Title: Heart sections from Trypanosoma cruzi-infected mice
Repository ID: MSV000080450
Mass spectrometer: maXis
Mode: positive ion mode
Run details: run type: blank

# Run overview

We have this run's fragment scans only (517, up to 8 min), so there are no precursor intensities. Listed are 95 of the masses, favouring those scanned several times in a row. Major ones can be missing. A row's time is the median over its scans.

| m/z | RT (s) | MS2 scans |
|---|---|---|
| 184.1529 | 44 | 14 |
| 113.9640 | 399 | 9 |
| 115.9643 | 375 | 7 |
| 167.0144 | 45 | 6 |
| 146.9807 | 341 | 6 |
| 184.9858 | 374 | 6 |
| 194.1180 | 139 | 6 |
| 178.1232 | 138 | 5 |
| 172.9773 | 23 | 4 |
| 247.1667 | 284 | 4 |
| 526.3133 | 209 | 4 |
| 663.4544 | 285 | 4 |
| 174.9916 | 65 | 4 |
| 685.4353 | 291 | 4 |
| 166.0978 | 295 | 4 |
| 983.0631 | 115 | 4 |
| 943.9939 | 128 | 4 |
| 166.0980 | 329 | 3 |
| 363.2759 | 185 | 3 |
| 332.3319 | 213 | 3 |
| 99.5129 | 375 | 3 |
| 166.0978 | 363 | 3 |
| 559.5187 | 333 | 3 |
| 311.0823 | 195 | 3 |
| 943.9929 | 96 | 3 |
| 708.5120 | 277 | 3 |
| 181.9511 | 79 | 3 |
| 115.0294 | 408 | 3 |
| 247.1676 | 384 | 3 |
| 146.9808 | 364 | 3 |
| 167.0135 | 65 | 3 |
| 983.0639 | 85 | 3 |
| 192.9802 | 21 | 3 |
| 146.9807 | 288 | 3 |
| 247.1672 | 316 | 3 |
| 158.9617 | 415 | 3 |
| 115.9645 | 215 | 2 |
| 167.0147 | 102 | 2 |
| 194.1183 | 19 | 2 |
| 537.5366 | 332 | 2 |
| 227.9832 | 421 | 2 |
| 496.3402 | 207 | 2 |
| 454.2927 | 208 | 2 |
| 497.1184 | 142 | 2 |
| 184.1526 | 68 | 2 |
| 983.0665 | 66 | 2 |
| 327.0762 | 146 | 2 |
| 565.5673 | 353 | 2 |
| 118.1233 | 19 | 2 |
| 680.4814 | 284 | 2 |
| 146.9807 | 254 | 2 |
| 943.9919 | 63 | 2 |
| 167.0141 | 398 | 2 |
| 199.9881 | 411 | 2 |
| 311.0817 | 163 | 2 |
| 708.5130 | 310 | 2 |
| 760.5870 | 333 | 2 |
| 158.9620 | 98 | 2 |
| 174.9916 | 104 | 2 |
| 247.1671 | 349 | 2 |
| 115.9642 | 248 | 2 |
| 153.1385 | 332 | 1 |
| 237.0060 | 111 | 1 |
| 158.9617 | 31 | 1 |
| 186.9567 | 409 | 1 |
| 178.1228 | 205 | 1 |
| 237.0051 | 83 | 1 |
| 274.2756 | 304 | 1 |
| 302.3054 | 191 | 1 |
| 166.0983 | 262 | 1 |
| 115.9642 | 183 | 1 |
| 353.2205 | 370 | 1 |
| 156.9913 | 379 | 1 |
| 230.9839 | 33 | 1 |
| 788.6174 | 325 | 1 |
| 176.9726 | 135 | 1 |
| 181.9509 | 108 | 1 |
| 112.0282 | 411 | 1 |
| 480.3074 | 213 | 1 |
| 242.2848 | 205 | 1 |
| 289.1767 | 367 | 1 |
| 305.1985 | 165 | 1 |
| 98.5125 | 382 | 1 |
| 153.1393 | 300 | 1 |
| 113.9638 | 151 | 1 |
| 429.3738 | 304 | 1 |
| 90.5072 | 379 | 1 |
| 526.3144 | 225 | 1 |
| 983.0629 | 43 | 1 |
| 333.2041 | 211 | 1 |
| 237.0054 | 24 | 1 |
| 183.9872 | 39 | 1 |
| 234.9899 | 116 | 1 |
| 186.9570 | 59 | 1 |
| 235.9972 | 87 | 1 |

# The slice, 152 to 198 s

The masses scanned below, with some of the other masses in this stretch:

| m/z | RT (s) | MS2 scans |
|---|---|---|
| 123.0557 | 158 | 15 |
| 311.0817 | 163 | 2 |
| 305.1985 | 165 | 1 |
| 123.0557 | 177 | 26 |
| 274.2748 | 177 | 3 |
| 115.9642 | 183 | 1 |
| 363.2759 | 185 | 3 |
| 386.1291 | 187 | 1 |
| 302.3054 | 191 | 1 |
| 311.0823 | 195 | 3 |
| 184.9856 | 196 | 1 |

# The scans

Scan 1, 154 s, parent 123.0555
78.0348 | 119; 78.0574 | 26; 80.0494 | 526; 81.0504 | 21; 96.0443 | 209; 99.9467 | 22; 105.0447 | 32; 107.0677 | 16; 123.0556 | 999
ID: [M+H]+ of C6H6N2O, probably Nicotinamide, NC(=O)c1cccnc1. Confidence 0.90. Likely class: Pyridines and derivatives.
Peak formulas, by exact mass:
- 78.0348 = C5H4N+ (CH3NO lost)
- 80.0494 = C5H6N+ (HNCO lost)
- 96.0443 = C5H6NO+ (HCN lost)
- 105.0447 = C6H5N2+ (H2O lost)
- 123.0556 = precursor
Candidates for C6H6N2O [M+H]+, with the chance of each:
- Nicotinamide, NC(=O)c1cccnc1 (90%)
- something else (10%)

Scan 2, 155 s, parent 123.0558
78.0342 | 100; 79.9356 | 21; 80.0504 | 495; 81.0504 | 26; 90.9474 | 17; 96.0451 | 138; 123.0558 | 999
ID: [M+H]+ of C6H6N2O, probably Nicotinamide, NC(=O)c1cccnc1. Confidence 0.90. Likely class: Pyridines and derivatives.
Peak formulas, by exact mass:
- 78.0342 = C5H4N+ (CH3NO lost)
- 80.0504 = C5H6N+ (HNCO lost)
- 96.0451 = C5H6NO+ (HCN lost)
- 123.0558 = precursor
Candidates for C6H6N2O [M+H]+, with the chance of each:
- Nicotinamide, NC(=O)c1cccnc1 (90%)
- something else (10%)

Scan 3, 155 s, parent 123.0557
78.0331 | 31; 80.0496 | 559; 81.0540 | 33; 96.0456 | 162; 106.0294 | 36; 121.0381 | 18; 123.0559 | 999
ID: [M+H]+ of C6H6N2O, probably Nicotinamide, NC(=O)c1cccnc1. Confidence 0.90. Likely class: Pyridines and derivatives.
Peak formulas, by exact mass:
- 78.0331 = C5H4N+ (CH3NO lost)
- 80.0496 = C5H6N+ (HNCO lost)
- 96.0456 = C5H6NO+ (HCN lost)
- 106.0294 = C6H4NO+ (NH3 lost)
- 123.0559 = precursor
Candidates for C6H6N2O [M+H]+, with the chance of each:
- Nicotinamide, NC(=O)c1cccnc1 (90%)
- something else (10%)

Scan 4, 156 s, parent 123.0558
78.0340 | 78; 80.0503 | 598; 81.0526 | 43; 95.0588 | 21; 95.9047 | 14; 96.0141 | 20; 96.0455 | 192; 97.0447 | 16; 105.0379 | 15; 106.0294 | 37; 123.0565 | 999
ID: [M+H]+ of C6H6N2O, probably Nicotinamide, NC(=O)c1cccnc1. Confidence 0.90. Likely class: Pyridines and derivatives.
Peak formulas, by exact mass:
- 78.0340 = C5H4N+ (CH3NO lost)
- 80.0503 = C5H6N+ (HNCO lost)
- 96.0455 = C5H6NO+ (HCN lost)
- 106.0294 = C6H4NO+ (NH3 lost)
- 123.0565 = precursor
Candidates for C6H6N2O [M+H]+, with the chance of each:
- Nicotinamide, NC(=O)c1cccnc1 (90%)
- something else (10%)

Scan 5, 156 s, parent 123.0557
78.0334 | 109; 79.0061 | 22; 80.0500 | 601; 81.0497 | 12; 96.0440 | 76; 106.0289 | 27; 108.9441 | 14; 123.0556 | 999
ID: [M+H]+ of C6H6N2O, probably Nicotinamide, NC(=O)c1cccnc1. Confidence 0.90.
Peak formulas, by exact mass:
- 78.0334 = C5H4N+ (CH3NO lost)
- 80.0500 = C5H6N+ (HNCO lost)
- 96.0440 = C5H6NO+ (HCN lost)
- 106.0289 = C6H4NO+ (NH3 lost)
- 123.0556 = precursor
Candidates for C6H6N2O [M+H]+, with the chance of each:
- Nicotinamide, NC(=O)c1cccnc1 (90%)
- something else (10%)

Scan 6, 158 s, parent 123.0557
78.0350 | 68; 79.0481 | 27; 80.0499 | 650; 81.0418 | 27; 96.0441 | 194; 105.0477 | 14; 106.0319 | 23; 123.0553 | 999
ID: [M+H]+ of C6H6N2O, probably Nicotinamide, NC(=O)c1cccnc1. Confidence 0.90. Likely class: Pyridines and derivatives.
Peak formulas, by exact mass:
- 78.0350 = C5H4N+ (CH3NO lost)
- 80.0499 = C5H6N+ (HNCO lost)
- 96.0441 = C5H6NO+ (HCN lost)
- 123.0553 = precursor
Candidates for C6H6N2O [M+H]+, with the chance of each:
- Nicotinamide, NC(=O)c1cccnc1 (90%)
- something else (10%)

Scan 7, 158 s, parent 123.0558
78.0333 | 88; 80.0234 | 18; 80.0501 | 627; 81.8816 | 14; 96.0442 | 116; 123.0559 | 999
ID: [M+H]+ of C6H6N2O, probably Nicotinamide, NC(=O)c1cccnc1. Confidence 0.89. Likely class: Pyridines and derivatives.
Peak formulas, by exact mass:
- 78.0333 = C5H4N+ (CH3NO lost)
- 80.0501 = C5H6N+ (HNCO lost)
- 96.0442 = C5H6NO+ (HCN lost)
- 123.0559 = precursor
Candidates for C6H6N2O [M+H]+, with the chance of each:
- Nicotinamide, NC(=O)c1cccnc1 (89%)
- something else (11%)

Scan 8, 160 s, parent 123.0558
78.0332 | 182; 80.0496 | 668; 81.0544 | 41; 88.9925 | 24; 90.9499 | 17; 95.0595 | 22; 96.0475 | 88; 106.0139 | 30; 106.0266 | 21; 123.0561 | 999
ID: [M+H]+ of C6H6N2O, probably Nicotinamide, NC(=O)c1cccnc1. Confidence 0.90. Likely class: Pyridines and derivatives.
Peak formulas, by exact mass:
- 78.0332 = C5H4N+ (CH3NO lost)
- 80.0496 = C5H6N+ (HNCO lost)
- 123.0561 = precursor
Candidates for C6H6N2O [M+H]+, with the chance of each:
- Nicotinamide, NC(=O)c1cccnc1 (90%)
- something else (10%)

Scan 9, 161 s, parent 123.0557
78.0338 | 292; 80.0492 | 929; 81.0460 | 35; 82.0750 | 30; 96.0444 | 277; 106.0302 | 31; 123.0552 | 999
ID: [M+H]+ of C6H6N2O, probably Nicotinamide, NC(=O)c1cccnc1. Confidence 0.90. Likely class: Pyridines and derivatives.
Peak formulas, by exact mass:
- 78.0338 = C5H4N+ (CH3NO lost)
- 80.0492 = C5H6N+ (HNCO lost)
- 96.0444 = C5H6NO+ (HCN lost)
- 123.0552 = precursor
Candidates for C6H6N2O [M+H]+, with the chance of each:
- Nicotinamide, NC(=O)c1cccnc1 (90%)
- something else (10%)

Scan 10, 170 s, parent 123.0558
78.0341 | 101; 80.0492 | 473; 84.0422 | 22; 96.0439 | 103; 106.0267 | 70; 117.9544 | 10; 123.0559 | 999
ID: [M+H]+ of C6H6N2O, probably Nicotinamide, NC(=O)c1cccnc1. Confidence 0.89. Likely class: Pyridines and derivatives.
Peak formulas, by exact mass:
- 78.0341 = C5H4N+ (CH3NO lost)
- 80.0492 = C5H6N+ (HNCO lost)
- 96.0439 = C5H6NO+ (HCN lost)
- 123.0559 = precursor
Candidates for C6H6N2O [M+H]+, with the chance of each:
- Nicotinamide, NC(=O)c1cccnc1 (89%)
- something else (11%)

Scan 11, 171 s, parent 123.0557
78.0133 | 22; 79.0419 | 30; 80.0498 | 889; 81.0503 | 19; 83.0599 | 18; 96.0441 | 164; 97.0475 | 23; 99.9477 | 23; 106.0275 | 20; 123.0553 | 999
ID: [M+H]+ of C6H6N2O, probably Nicotinamide, NC(=O)c1cccnc1. Confidence 0.80. Likely class: Pyridines and derivatives. A better scan would help confirm this.
Peak formulas, by exact mass:
- 80.0498 = C5H6N+ (HNCO lost)
- 96.0441 = C5H6NO+ (HCN lost)
- 123.0553 = precursor
Candidates for C6H6N2O [M+H]+, with the chance of each:
- Nicotinamide, NC(=O)c1cccnc1 (80%)
- something else (20%)

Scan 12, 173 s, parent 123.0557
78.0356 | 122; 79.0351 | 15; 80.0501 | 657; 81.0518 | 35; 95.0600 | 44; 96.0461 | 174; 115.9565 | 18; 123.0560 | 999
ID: [M+H]+ of C6H6N2O, probably Nicotinamide, NC(=O)c1cccnc1. Confidence 0.89. Likely class: Pyridines and derivatives.
Peak formulas, by exact mass:
- 80.0501 = C5H6N+ (HNCO lost)
- 95.0600 = C5H7N2+ (CO lost)
- 96.0461 = C5H6NO+ (HCN lost)
- 123.0560 = precursor
Candidates for C6H6N2O [M+H]+, with the chance of each:
- Nicotinamide, NC(=O)c1cccnc1 (89%)
- something else (11%)

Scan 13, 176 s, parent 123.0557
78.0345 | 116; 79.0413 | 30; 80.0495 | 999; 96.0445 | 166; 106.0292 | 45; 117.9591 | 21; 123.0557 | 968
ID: [M+H]+ of C6H6N2O, probably Nicotinamide, NC(=O)c1cccnc1. Confidence 0.90. Likely class: Pyridines and derivatives.
Peak formulas, by exact mass:
- 78.0345 = C5H4N+ (CH3NO lost)
- 80.0495 = C5H6N+ (HNCO lost)
- 96.0445 = C5H6NO+ (HCN lost)
- 106.0292 = C6H4NO+ (NH3 lost)
- 123.0557 = precursor
Candidates for C6H6N2O [M+H]+, with the chance of each:
- Nicotinamide, NC(=O)c1cccnc1 (90%)
- something else (10%)

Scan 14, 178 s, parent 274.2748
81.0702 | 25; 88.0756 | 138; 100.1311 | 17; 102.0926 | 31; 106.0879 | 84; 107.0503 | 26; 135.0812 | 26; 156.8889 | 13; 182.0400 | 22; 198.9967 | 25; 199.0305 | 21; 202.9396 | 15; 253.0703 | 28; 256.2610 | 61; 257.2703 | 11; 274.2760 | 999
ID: Tentatively Lauryldiethanolamine, CCCCCCCCCCCCN(CCO)CCO or a related isomer (C16H35NO2, [M+H]+). Confidence 0.57.
Peak formulas, by exact mass:
- 81.0702 = C6H9+
- 88.0756 = C4H10NO+
- 102.0926 = C5H12NO+
- 106.0879 = C4H12NO2+
- 274.2760 = precursor
Candidates, with the chance of each:
- Lauryldiethanolamine, CCCCCCCCCCCCN(CCO)CCO as [M+H]+ (33%)
- Palmitic acid, CCCCCCCCCCCCCCCC(=O)O as [M+NH4]+ (8%)
- something else (59%)

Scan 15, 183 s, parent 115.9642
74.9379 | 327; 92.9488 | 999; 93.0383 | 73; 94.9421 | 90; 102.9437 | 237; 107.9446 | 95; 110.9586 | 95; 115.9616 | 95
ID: Likely inorganic or metal-containing ion. Confidence 0.80.

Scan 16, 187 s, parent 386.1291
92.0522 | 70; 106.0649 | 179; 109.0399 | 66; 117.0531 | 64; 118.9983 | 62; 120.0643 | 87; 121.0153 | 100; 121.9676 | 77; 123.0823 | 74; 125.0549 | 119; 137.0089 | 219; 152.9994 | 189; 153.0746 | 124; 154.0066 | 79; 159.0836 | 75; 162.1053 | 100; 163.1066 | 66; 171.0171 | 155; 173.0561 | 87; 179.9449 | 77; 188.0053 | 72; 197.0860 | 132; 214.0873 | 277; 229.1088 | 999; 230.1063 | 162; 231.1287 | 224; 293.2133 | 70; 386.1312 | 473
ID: Ion C18H20N5O3S+, likely [M+H]+ of C18H19N5O3S; structure open. A better scan would help confirm this. Confidence 0.81.
Peak formulas, by exact mass:
- 92.0522 = C3H10NS+
- 106.0649 = C7H8N+
- 109.0399 = C5H5N2O+
- 121.0153 = C4HN4O+
- 137.0089 = C4HN4O2+
- 153.0746 = C9H13S+
- 154.0066 = C5H4N3OS+
- 159.0836 = C8H15OS+
- 197.0860 = C8H13N4S+
- 214.0873 = C13H12NO2+
- 229.1088 = C12H13N4O+
- 386.1312 = precursor
Candidates for C18H19N5O3S [M+H]+, with the chance of each:
- COc1ccc(C)c(Nc2nccnc2NS(=O)(=O)c2cccc(N)c2)c1 (25%)
- Nc1ccc(S(=O)(=O)Nc2nc3ccccc3nc2N2CCOCC2)cc1 (4%)
- something else (71%)

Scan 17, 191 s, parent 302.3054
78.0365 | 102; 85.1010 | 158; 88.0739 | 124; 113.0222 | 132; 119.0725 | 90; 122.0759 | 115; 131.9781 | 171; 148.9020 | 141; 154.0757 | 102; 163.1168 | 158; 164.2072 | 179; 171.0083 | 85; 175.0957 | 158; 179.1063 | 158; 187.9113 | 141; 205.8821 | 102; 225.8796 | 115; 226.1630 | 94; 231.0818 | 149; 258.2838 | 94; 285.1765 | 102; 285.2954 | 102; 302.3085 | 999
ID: Tentative composition C18H40NO2+. A better scan would help confirm this. Some main peaks are unassigned, so the spectrum may be mixed.

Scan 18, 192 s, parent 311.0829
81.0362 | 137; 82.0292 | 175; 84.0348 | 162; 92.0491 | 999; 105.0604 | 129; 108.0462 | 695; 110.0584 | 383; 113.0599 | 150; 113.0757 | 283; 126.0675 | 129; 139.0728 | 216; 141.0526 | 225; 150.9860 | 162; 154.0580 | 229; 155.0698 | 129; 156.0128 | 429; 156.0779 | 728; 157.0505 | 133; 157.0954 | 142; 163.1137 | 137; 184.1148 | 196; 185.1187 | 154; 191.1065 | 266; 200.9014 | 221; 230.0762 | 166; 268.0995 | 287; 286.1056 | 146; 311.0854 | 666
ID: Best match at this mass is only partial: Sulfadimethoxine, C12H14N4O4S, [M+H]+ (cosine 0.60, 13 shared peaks). No formula scored well. By mass alone: 82.0292 C4H4NO+.

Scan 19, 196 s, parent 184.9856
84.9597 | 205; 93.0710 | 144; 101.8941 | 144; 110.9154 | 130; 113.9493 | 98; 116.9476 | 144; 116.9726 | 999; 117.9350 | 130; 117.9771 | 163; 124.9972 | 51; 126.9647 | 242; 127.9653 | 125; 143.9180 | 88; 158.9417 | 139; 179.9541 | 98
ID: Likely inorganic or metal-containing ion. A better scan would help confirm this. Confidence 0.78.

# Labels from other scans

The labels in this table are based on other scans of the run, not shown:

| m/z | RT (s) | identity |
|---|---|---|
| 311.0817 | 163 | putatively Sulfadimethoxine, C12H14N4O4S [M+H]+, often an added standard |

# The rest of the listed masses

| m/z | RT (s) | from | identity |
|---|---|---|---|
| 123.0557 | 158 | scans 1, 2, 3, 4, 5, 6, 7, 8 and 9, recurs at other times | likely Nicotinamide, C6H6N2O [M+H]+ (perhaps background, or a peak's tail) |
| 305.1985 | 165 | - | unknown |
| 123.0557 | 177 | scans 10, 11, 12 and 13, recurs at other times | likely Nicotinamide, C6H6N2O [M+H]+ (perhaps background, or a peak's tail) |
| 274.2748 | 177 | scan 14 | tentatively Lauryldiethanolamine or an isomer, C16H35NO2 [M+H]+, usually a lab contaminant |
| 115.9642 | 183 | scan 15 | probably an inorganic or metal-containing ion |
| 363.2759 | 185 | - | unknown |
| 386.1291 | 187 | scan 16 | probably C18H19N5O3S [M+H]+ |
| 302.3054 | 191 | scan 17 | tentatively C18H40NO2+ (the spectrum may be mixed) |
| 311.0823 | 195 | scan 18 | unknown |
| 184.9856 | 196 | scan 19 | probably an inorganic or metal-containing ion |